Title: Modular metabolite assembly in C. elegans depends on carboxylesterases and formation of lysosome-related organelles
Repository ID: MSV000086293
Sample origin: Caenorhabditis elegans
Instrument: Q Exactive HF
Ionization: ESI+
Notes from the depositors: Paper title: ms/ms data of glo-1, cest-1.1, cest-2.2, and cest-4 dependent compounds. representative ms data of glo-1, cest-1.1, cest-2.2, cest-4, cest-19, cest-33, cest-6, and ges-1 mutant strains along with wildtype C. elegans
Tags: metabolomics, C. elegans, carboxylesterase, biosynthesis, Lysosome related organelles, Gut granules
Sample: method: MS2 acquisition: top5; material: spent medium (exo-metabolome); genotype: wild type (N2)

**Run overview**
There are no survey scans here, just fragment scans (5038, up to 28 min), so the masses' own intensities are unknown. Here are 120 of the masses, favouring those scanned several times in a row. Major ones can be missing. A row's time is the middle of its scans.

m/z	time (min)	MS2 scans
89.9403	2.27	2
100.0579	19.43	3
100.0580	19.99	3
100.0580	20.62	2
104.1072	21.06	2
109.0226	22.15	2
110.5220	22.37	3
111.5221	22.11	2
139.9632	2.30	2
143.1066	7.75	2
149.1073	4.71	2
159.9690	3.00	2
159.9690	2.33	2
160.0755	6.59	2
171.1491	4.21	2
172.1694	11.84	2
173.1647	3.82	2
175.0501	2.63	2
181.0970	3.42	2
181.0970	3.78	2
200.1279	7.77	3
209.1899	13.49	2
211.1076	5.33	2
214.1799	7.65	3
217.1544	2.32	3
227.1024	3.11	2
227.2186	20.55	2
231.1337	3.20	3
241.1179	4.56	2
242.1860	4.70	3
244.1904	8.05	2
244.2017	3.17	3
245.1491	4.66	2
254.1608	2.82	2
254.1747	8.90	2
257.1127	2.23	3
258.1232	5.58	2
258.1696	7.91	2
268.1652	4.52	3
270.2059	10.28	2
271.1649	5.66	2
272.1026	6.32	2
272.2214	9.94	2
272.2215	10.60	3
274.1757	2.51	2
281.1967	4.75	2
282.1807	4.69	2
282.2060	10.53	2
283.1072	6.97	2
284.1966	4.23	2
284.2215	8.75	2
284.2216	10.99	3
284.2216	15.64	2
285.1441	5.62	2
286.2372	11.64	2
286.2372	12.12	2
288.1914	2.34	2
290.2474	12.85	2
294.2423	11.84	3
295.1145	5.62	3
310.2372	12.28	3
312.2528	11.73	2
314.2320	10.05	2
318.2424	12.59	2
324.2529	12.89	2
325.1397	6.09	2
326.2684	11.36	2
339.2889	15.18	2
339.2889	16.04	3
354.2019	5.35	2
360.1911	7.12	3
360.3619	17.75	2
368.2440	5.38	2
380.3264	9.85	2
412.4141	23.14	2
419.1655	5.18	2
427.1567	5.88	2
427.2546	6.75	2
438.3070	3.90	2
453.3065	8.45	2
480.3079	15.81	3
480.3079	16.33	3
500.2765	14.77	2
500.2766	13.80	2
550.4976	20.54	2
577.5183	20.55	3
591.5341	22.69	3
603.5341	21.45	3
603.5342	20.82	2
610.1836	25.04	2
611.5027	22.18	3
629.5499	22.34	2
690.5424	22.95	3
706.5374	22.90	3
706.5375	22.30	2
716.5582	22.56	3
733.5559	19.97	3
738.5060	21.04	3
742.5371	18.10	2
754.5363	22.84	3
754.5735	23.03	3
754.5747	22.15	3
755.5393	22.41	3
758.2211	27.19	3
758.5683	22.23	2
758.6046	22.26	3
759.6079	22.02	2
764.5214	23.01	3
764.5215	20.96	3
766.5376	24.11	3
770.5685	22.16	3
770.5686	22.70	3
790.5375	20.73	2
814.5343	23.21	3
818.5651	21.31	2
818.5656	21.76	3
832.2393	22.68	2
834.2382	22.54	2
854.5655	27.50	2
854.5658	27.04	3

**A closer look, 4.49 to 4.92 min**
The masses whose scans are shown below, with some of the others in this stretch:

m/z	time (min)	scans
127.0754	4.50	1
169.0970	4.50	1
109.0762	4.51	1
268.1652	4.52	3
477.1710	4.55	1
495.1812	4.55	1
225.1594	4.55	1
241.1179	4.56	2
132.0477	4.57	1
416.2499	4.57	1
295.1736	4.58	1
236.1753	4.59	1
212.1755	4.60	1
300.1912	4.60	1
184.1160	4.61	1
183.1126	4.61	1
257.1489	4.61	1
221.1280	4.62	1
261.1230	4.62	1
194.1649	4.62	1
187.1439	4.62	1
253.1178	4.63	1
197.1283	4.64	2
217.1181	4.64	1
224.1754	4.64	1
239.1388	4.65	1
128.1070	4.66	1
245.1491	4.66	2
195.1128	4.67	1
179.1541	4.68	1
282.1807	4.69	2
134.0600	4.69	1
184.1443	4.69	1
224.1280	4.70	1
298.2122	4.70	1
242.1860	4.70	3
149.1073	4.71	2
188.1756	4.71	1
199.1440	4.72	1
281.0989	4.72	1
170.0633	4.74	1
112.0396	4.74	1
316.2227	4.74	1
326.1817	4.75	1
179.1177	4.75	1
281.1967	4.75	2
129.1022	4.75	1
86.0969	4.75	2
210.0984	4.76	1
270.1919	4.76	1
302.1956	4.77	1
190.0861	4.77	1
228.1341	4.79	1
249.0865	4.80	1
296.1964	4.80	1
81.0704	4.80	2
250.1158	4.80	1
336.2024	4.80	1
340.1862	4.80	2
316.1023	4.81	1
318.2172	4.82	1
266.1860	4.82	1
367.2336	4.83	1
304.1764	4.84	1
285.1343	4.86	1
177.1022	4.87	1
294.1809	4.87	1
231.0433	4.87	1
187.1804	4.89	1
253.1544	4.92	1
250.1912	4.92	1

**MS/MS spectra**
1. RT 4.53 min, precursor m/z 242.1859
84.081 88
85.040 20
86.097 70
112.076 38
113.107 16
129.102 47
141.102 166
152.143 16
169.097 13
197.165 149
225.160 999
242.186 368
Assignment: Ion C12H24N3O2+, likely [M+H]+ of C12H23N3O2; structure open.
Chance of each structure for C12H23N3O2 [M+H]+: 3-(4-aminobutyl)-6-(2-methylpropyl)piperazine-2,5-dione, CC(C)CC1NC(=O)C(CCCCN)NC1=O 27% | 3-(4-aminobutyl)-6-[(2S)-butan-2-yl]piperazine-2,5-dione, CCC(C)C1NC(=O)C(CCCCN)NC1=O (in silico) 10% | not listed 63%
Assigned peaks: 84.081 C5H10N+ loss of C7H14N2O2 | 86.097 C5H12N+ loss of C7H12N2O2 | 129.102 C6H13N2O+ loss of C6H11NO | 141.102 C7H13N2O+ loss of C5H11NO | 197.165 C11H21N2O+ loss of CH3NO | 225.160 C12H21N2O2+ loss of NH3 | 242.186 C12H24N3O2+ precursor

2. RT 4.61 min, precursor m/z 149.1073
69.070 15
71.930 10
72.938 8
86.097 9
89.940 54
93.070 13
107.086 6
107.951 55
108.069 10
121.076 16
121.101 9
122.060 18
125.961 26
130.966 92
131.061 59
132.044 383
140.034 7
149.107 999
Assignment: Tentative composition C9H13N2+. Possibly formed in the source.

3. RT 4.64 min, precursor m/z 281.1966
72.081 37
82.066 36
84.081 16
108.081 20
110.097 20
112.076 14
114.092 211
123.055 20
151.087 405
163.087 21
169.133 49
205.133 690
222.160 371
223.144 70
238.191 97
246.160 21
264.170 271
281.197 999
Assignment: Ion C14H25N4O2+, likely [M+H]+ of C14H24N4O2; structure open.
Assigned peaks: 72.081 C4H10N+ | 82.066 C5H8N+ loss of C9H17N3O2 | 114.092 C6H12NO+ loss of C8H13N3O | 151.087 C8H11N2O+ loss of C6H14N2O | 169.133 C9H17N2O+ loss of C5H8N2O | 205.133 C12H17N2O+ loss of C2H8N2O | 222.160 C12H20N3O+ loss of C2H5NO | 223.144 C12H19N2O2+ loss of C2H6N2 | 238.191 C13H24N3O+ loss of HNCO | 281.197 C14H25N4O2+ precursor

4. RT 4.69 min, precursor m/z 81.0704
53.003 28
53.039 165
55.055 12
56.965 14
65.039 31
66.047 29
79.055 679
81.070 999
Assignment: Mass differences fit C2H4 to 53.039. By mass alone: 79.055 C6H7+. No formula scored well. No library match.

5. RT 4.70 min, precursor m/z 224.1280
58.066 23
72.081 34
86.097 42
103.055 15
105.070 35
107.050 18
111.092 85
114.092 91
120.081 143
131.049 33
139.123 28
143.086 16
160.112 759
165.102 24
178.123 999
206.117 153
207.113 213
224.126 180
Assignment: The ion is C12H18NO3+. Likely class: Carboxylic acids and derivatives.
Assigned peaks: 86.097 C5H12N+ loss of C7H6O3 | 114.092 C6H12NO+ loss of C6H6O2 | 120.081 C8H10N+ loss of C4H8O3 | 160.112 C11H14N+ loss of CH2O2 + H2O | 178.123 C11H16NO+ loss of CH2O2 | 206.117 C12H16NO2+ loss of H2O

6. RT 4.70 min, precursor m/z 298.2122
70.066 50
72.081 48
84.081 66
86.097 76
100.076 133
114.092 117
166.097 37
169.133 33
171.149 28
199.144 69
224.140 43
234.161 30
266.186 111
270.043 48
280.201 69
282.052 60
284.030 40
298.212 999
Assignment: Ion C15H28N3O3+, likely [M+H]+ of C15H27N3O3; structure open.
Assigned peaks: 70.066 C4H8N+ | 72.081 C4H10N+ | 84.081 C5H10N+ | 86.097 C5H12N+ | 100.076 C5H10NO+ loss of C10H18N2O2 | 114.092 C6H12NO+ loss of C9H16N2O2 | 166.097 C8H12N3O+ loss of C7H16O2 | 169.133 C9H17N2O+ loss of C6H11NO2 | 171.149 C9H19N2O+ loss of C6H9NO2 | 199.144 C10H19N2O2+ loss of C5H9NO | 224.140 C11H18N3O2+ loss of C4H10O | 234.161 C13H20N3O+ | 298.212 C15H28N3O3+ precursor

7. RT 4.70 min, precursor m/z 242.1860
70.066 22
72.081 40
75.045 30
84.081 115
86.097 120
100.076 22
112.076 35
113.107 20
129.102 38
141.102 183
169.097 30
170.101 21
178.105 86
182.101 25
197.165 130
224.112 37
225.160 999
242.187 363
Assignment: Ion C12H24N3O2+, likely [M+H]+ of C12H23N3O2; structure open.
Chance of each structure for C12H23N3O2 [M+H]+: 3-(4-aminobutyl)-6-(2-methylpropyl)piperazine-2,5-dione, CC(C)CC1NC(=O)C(CCCCN)NC1=O 26% | 3-(4-aminobutyl)-6-[(2S)-butan-2-yl]piperazine-2,5-dione, CCC(C)C1NC(=O)C(CCCCN)NC1=O (in silico) 10% | not listed 64%
Assigned peaks: 84.081 C5H10N+ loss of C7H14N2O2 | 86.097 C5H12N+ loss of C7H12N2O2 | 141.102 C7H13N2O+ loss of C5H11NO | 197.165 C11H21N2O+ loss of CH3NO | 225.160 C12H21N2O2+ loss of NH3 | 242.187 C12H24N3O2+ precursor

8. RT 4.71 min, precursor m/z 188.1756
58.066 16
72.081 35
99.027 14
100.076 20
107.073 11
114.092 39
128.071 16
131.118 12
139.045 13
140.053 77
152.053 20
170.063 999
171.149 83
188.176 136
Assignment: Tentative composition C9H22N3O+. Some main peaks are unassigned, so the spectrum may be mixed.

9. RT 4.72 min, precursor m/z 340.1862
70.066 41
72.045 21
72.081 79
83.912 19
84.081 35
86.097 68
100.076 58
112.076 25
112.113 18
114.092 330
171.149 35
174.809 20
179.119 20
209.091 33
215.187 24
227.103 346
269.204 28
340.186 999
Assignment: Tentative composition C16H26N3O5+.
Assigned peaks: 70.066 C4H8N+ | 72.045 C3H6NO+ | 72.081 C4H10N+ | 84.081 C5H10N+ | 86.097 C5H12N+ | 100.076 C5H10NO+ | 112.076 C6H10NO+ | 112.113 C7H14N+ | 114.092 C6H12NO+ | 179.119 C10H15N2O+ loss of C6H11NO4 | 227.103 C10H15N2O4+ loss of C6H11NO | 340.186 C16H26N3O5+ precursor

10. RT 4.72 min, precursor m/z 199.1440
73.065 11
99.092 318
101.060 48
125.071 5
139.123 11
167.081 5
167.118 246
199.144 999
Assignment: Ion C10H19N2O2+, likely [M+H]+ of C10H18N2O2; structure open.
Assigned peaks: 99.092 C5H11N2+ loss of C5H8O2 | 101.060 C5H9O2+ loss of C5H10N2 | 167.118 C9H15N2O+ loss of CH4O | 199.144 C10H19N2O2+ precursor

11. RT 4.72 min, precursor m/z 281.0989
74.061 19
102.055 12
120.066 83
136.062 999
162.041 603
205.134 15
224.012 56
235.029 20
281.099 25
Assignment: Ion C10H13N6O4+, likely [M+H]+ of C10H12N6O4; structure open.
Chance of each structure for C10H12N6O4 [M+H]+: 3-hydroxy-2-(7H-purin-6-ylcarbamoylamino)butanoic acid, CC(O)C(NC(=O)Nc1ncnc2nc[nH]c12)C(=O)O 44% | not listed 56%
Assigned peaks: 120.066 C4H10NO3+ loss of C6H3N5O | 162.041 C6H4N5O+ loss of C4H9NO3 | 281.099 C10H13N6O4+ precursor

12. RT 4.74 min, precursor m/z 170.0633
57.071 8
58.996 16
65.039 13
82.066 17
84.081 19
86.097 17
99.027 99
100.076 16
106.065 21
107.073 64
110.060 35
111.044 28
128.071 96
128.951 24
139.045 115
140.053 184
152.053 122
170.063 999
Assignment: The ion is C8H12NOS+.
Assigned peaks: 57.071 C4H9+ loss of C4H3NOS | 58.996 C2H3S+ loss of C6H9NO | 65.039 C5H5+ loss of C3H7NOS | 82.066 C5H8N+ loss of C3H4OS | 84.081 C5H10N+ loss of C3H2OS | 99.027 C5H7S+ loss of C3H5NO | 100.076 C5H10NO+ loss of C3H2S | 106.065 C7H8N+ loss of CH4OS | 107.073 C7H9N+• | 110.060 C6H8NO+ loss of C2H4S | 139.045 C7H9NS+• | 140.053 C7H10NS+ loss of CH2O | 152.053 C8H10NS+ loss of H2O | 170.063 C8H12NOS+ precursor

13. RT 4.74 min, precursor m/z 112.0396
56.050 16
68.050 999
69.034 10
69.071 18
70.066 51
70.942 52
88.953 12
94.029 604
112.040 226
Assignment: Ion C5H6NO2+, likely [M+H]+ of C5H5NO2; structure open.
Chance of each structure for C5H5NO2 [M+H]+: OC(O)=C1C=CN=C1 (in silico) 7% | Pyrrole-2-carboxylic acid, O=C(O)c1ccc[nH]1 5% | 6-methylidene-3H-1,3-oxazin-2-one, C=C1C=CNC(=O)O1 3% | 2H-oxazepin-7-one, O=C1C=CC=CNO1 3% | not listed 82%
Assigned peaks: 68.050 C4H6N+ loss of CO2 | 94.029 C5H4NO+ loss of H2O | 112.040 C5H6NO2+ precursor

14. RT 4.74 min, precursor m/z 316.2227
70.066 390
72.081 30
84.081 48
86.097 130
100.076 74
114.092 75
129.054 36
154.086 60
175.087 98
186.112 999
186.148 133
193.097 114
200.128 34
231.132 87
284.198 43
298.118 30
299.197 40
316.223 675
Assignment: Ion C15H30N3O4+, likely [M+H]+ of C15H29N3O4; structure open.
Assigned peaks: 70.066 C4H8N+ | 84.081 C5H10N+ | 86.097 C5H12N+ | 100.076 C5H10NO+ | 114.092 C6H12NO+ | 154.086 C8H12NO2+ loss of C7H18N2O2 | 186.112 C9H16NO3+ loss of C6H14N2O | 284.198 C14H26N3O3+ loss of CH4O | 299.197 C15H27N2O4+ loss of NH3 | 316.223 C15H30N3O4+ precursor

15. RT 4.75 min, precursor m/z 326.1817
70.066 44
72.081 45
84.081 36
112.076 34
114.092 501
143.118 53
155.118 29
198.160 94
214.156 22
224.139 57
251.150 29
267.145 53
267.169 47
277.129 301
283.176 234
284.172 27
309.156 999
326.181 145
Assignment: Ion C14H24N5O4+, likely [M+H]+ of C14H23N5O4; structure open.

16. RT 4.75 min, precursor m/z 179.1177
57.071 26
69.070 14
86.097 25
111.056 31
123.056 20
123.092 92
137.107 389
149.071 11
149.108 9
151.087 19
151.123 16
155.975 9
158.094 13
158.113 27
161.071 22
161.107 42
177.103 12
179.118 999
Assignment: The ion is C10H15N2O+.
Assigned peaks: 57.071 C4H9+ loss of C6H6N2O | 86.097 C5H12N+ loss of C5H3NO | 111.056 C5H7N2O+ loss of C5H8 | 123.056 C6H7N2O+ loss of C4H8 | 123.092 C7H11N2+ loss of C3H4O | 137.107 C8H13N2+ loss of C2H2O | 151.087 C8H11N2O+ loss of C2H4 | 161.107 C10H13N2+ loss of H2O | 179.118 C10H15N2O+ precursor

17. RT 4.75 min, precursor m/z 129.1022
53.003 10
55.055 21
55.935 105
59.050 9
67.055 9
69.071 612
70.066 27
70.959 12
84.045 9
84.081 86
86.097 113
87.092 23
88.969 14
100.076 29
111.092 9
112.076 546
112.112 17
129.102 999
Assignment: The ion is C6H13N2O+.
Assigned peaks: 69.071 C5H9+ loss of CH4N2O | 70.066 C4H8N+ loss of C2H5NO | 84.081 C5H10N+ loss of CH3NO | 86.097 C5H12N+ loss of HNCO | 100.076 C5H10NO+ loss of CH3N | 112.076 C6H10NO+ loss of NH3 | 129.102 C6H13N2O+ precursor

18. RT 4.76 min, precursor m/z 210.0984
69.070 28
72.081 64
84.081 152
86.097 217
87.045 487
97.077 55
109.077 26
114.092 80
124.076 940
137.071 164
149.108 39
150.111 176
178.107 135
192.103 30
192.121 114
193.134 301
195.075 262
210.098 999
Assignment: Tentative composition C8H12N5O2+. The call may need more than this one scan.
Assigned peaks: 72.081 C4H10N+ loss of C4H2N4O2 | 84.081 C5H10N+ loss of C3H2N4O2 | 86.097 C5H12N+ loss of C3N4O2 | 87.045 C4H7O2+ loss of C4H5N5 | 97.077 C5H9N2+ loss of C3H3N3O2 | 114.092 C6H12NO+ loss of C2N4O | 137.071 C7H9N2O+ loss of CH3N3O | 195.075 C7H9N5O2+• | 210.098 C8H12N5O2+ precursor

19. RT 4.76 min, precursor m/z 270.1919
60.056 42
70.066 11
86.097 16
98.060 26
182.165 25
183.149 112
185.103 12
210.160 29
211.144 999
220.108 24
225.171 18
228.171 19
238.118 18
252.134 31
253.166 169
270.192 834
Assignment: Tentatively cyclo(L-Leu-Arg), CC(C)CC1NC(=O)C(CCCNC(=N)N)NC1=O or a related isomer (C12H23N5O2, [M+H]+). Likely class: Carboxylic acids and derivatives.
Chance of each structure for C12H23N5O2 [M+H]+: cyclo(L-Leu-Arg), CC(C)CC1NC(=O)C(CCCNC(=N)N)NC1=O 36% | CCC(C)C1NC(=O)C(CCCNC(=N)N)NC1=O (in silico) 8% | not listed 56%
Assigned peaks: 183.149 C10H19N2O+ loss of C2H5N3O | 211.144 C11H19N2O2+ loss of CH5N3 | 253.166 C12H21N4O2+ loss of NH3 | 270.192 C12H24N5O2+ precursor

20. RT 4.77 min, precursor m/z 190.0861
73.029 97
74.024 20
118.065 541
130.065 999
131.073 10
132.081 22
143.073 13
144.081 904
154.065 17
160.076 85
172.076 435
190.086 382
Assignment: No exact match. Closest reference: Indolelactic acid, O=C(O)C(O)Cc1c[nH]c2ccccc12 ([M+H]+ 206.0812), shifted by -15.9949 (-O). 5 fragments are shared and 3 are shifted. Ion C11H12NO2+, neutral C11H11NO2. The formula is firmer than the structure.
Assigned peaks: 118.065 C8H8N+ loss of C3H4O2 | 130.065 C9H8N+ loss of C2H4O2 | 132.081 C9H10N+ loss of C2H2O2 | 144.081 C10H10N+ loss of CH2O2 | 154.065 C11H8N+ loss of 2 H2O | 160.076 C10H10NO+ loss of CH2O | 172.076 C11H10NO+ loss of H2O | 190.086 C11H12NO2+ precursor

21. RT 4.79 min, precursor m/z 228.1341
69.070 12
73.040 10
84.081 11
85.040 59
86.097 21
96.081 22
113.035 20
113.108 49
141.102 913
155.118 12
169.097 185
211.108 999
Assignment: Ion C10H18N3O3+, likely [M+H]+ of C10H17N3O3; structure open. Likely class: Carboxylic acids and derivatives.
Chance of each structure for C10H17N3O3 [M+H]+: Cordycedipeptide A, CCC(C)C1NC(=O)C(CC(N)=O)NC1=O 22% | CC(C)CC1NC(=O)C(CC(N)=O)NC1=O 20% | not listed 58%
Assigned peaks: 85.040 C3H5N2O+ loss of C7H13NO2 | 113.108 C6H13N2+ loss of C4H5NO3 | 141.102 C7H13N2O+ loss of C3H5NO2 | 169.097 C8H13N2O2+ loss of C2H5NO | 211.108 C10H15N2O3+ loss of NH3

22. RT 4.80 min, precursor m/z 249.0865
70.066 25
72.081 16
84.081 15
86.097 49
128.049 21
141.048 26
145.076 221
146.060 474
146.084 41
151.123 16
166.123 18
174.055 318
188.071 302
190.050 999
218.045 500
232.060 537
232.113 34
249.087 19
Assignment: The ion is C12H13N2O4+.
Assigned peaks: 145.076 C9H9N2+ loss of C3H4O4 | 146.060 C9H8NO+ loss of C3H5NO3 | 174.055 C10H8NO2+ loss of C2H5NO2 | 188.071 C11H10NO2+ loss of CH3NO2 | 190.050 C10H8NO3+ loss of C2H5NO | 218.045 C11H8NO4+ loss of CH5N | 232.060 C12H10NO4+ loss of NH3 | 249.087 C12H13N2O4+ precursor

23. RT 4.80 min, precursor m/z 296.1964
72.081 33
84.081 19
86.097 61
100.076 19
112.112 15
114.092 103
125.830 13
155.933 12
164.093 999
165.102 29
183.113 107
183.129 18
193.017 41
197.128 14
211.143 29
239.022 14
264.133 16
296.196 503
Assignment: By mass alone: 114.092 C6H12NO+, 86.097 C5H12N+. No formula scored well. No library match.

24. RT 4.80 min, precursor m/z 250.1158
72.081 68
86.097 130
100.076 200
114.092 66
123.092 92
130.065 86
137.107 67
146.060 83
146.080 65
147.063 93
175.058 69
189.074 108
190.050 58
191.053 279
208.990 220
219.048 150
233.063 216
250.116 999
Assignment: Appears at about the same time as scan 21, and together they fit one molecule, C10H17N3O3, as [M+H]+ there and [M+Na]+ here. The ion is then C10H17N3NaO3+.

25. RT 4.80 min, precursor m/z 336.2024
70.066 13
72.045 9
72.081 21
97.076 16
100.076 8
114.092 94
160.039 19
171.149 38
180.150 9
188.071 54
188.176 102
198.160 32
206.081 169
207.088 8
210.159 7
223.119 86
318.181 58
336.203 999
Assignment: By mass alone: 114.092 C6H12NO+, 97.076 C5H9N2+, 72.081 C4H10N+, 72.045 C3H6NO+, 70.066 C4H8N+. No formula scored well. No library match.

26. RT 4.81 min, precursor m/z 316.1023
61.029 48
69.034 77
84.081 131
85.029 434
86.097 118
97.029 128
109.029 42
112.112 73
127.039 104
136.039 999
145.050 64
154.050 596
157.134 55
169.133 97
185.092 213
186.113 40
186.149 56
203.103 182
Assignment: Ion C13H18NO8+, likely [M+H]+ of C13H17NO8; structure open.
Assigned peaks: 61.029 C2H5O2+ | 69.034 C4H5O+ | 84.081 C5H10N+ | 85.029 C4H5O2+ | 86.097 C5H12N+ | 97.029 C5H5O2+ | 109.029 C6H5O2+ | 112.112 C7H14N+ | 127.039 C6H7O3+ loss of C7H11NO5 | 136.039 C7H6NO2+ loss of C6H12O6 | 145.050 C6H9O4+ loss of C7H9NO4 | 154.050 C7H8NO3+ loss of C6H10O5 | 186.113 C9H16NO3+ loss of C4H2O5

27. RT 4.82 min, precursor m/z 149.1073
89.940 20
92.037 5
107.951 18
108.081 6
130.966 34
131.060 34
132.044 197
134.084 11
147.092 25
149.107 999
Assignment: Tentative composition C9H13N2+. This ion alone may not settle the call.

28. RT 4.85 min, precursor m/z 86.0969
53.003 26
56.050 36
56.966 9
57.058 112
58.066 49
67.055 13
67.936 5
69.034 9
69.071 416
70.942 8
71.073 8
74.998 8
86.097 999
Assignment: Mass differences fit NH3 to 69.071, C2H4 to 58.066. By mass alone: 69.071 C5H9+. No formula scored well. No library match.

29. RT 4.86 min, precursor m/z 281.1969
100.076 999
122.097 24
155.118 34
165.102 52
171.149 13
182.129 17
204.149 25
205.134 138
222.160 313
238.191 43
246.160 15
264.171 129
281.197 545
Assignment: Best formula C14H24N4O2 as [M+H]+; not identified further.
Assigned peaks: 100.076 C5H10NO+ loss of C9H15N3O | 165.102 C9H13N2O+ loss of C5H12N2O | 205.134 C12H17N2O+ loss of C2H8N2O | 222.160 C12H20N3O+ loss of C2H5NO | 238.191 C13H24N3O+ loss of HNCO | 264.171 C14H22N3O2+ loss of NH3 | 281.197 C14H25N4O2+ precursor

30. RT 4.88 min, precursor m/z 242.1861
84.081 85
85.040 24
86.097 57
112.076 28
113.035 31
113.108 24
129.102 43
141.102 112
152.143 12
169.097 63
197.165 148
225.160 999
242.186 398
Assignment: Ion C12H24N3O2+, likely [M+H]+ of C12H23N3O2; structure open.
Chance of each structure for C12H23N3O2 [M+H]+: 3-(4-aminobutyl)-6-(2-methylpropyl)piperazine-2,5-dione, CC(C)CC1NC(=O)C(CCCCN)NC1=O 27% | 3-(4-aminobutyl)-6-[(2S)-butan-2-yl]piperazine-2,5-dione, CCC(C)C1NC(=O)C(CCCCN)NC1=O (in silico) 10% | not listed 63%
Assigned peaks: 84.081 C5H10N+ loss of C7H14N2O2 | 86.097 C5H12N+ loss of C7H12N2O2 | 129.102 C6H13N2O+ loss of C6H11NO | 141.102 C7H13N2O+ loss of C5H11NO | 169.097 C8H13N2O2+ loss of C4H11N | 197.165 C11H21N2O+ loss of CH3NO | 225.160 C12H21N2O2+ loss of NH3 | 242.186 C12H24N3O2+ precursor

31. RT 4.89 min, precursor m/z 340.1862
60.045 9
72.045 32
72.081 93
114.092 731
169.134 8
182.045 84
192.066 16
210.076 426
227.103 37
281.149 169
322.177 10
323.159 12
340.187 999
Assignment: Tentative composition C16H26N3O5+.
Assigned peaks: 72.045 C3H6NO+ | 72.081 C4H10N+ | 114.092 C6H12NO+ | 182.045 C8H8NO4+ loss of C8H18N2O | 210.076 C10H12NO4+ loss of C6H14N2O | 227.103 C10H15N2O4+ loss of C6H11NO | 340.187 C16H26N3O5+ precursor

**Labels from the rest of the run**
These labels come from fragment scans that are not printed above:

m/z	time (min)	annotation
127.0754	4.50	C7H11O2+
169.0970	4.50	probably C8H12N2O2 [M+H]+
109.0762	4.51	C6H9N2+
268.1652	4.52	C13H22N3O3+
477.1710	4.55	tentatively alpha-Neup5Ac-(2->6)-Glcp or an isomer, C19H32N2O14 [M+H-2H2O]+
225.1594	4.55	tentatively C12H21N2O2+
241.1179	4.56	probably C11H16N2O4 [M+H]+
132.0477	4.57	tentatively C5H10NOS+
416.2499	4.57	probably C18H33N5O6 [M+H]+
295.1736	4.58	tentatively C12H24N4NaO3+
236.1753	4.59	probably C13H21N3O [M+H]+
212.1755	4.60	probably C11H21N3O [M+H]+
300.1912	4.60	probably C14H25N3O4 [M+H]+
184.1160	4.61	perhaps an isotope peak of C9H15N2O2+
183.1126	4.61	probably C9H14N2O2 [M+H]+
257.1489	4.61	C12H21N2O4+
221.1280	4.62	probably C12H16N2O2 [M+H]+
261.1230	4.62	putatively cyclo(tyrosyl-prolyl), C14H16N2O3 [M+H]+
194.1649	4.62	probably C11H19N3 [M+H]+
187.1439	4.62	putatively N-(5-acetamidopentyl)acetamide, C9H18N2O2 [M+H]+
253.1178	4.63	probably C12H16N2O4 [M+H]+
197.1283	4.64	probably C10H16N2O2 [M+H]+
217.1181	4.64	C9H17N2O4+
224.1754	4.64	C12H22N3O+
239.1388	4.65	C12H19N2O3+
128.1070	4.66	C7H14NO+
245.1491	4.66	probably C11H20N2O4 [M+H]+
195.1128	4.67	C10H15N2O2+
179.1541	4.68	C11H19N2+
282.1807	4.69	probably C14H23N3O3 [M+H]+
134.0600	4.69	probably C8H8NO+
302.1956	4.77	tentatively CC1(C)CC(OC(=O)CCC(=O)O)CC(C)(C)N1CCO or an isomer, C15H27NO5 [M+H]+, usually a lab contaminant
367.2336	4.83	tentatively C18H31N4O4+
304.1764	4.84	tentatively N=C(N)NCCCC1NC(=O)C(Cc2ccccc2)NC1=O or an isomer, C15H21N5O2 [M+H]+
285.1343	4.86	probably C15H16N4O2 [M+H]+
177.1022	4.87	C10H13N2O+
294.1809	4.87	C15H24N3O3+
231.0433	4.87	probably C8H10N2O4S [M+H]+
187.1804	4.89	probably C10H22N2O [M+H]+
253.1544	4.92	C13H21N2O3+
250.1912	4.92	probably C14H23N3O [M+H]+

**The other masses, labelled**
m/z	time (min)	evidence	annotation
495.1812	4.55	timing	probably [M+H-H2O]+ of the molecule that gives 477.1710 (tentatively alpha-Neup5Ac-(2->6)-Glcp or an isomer)
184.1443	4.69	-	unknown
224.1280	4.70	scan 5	C12H18NO3+
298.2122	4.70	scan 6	probably C15H27N3O3 [M+H]+
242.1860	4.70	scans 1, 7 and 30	probably C12H23N3O2 [M+H]+
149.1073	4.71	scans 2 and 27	tentatively C9H13N2+
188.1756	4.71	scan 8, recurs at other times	tentatively C9H22N3O+ (the spectrum may be mixed) (perhaps background, or a peak's tail)
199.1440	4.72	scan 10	probably C10H18N2O2 [M+H]+
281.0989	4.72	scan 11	probably C10H12N6O4 [M+H]+
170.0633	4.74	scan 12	C8H12NOS+
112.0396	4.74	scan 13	probably C5H5NO2 [M+H]+
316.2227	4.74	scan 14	probably C15H29N3O4 [M+H]+
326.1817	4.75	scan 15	probably C14H23N5O4 [M+H]+
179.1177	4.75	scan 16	C10H15N2O+
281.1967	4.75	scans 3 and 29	probably C14H24N4O2 [M+H]+
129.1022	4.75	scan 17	C6H13N2O+
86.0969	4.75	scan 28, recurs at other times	unknown (perhaps background, or a peak's tail)
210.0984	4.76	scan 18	tentatively C8H12N5O2+
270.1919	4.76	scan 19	tentatively cyclo(L-Leu-Arg) or an isomer, C12H23N5O2 [M+H]+
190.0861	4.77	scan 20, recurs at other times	probably C11H11NO2 [M+H]+ (perhaps background, or a peak's tail)
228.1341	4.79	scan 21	probably C10H17N3O3 [M+H]+
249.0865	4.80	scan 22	C12H13N2O4+
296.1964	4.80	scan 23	unknown
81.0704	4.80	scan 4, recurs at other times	unknown (perhaps background, or a peak's tail)
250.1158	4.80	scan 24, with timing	probably [M+Na]+ of the molecule that gives 228.1341 (C10H17N3O3)
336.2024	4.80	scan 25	unknown
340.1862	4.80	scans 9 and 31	tentatively C16H26N3O5+
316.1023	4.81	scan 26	probably C13H17NO8 [M+H]+
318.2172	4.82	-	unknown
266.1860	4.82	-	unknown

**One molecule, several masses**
- At 4.55 min, 2 masses probably come from one molecule, tentatively alpha-Neup5Ac-(2->6)-Glcp or an isomer (C19H32N2O14): 477.1710 [M+H-2H2O]+ and 495.1812 [M+H-H2O]+.
- At 4.79 min, 2 masses probably come from one molecule, C10H17N3O3: 228.1341 [M+H]+ and 250.1158 [M+Na]+.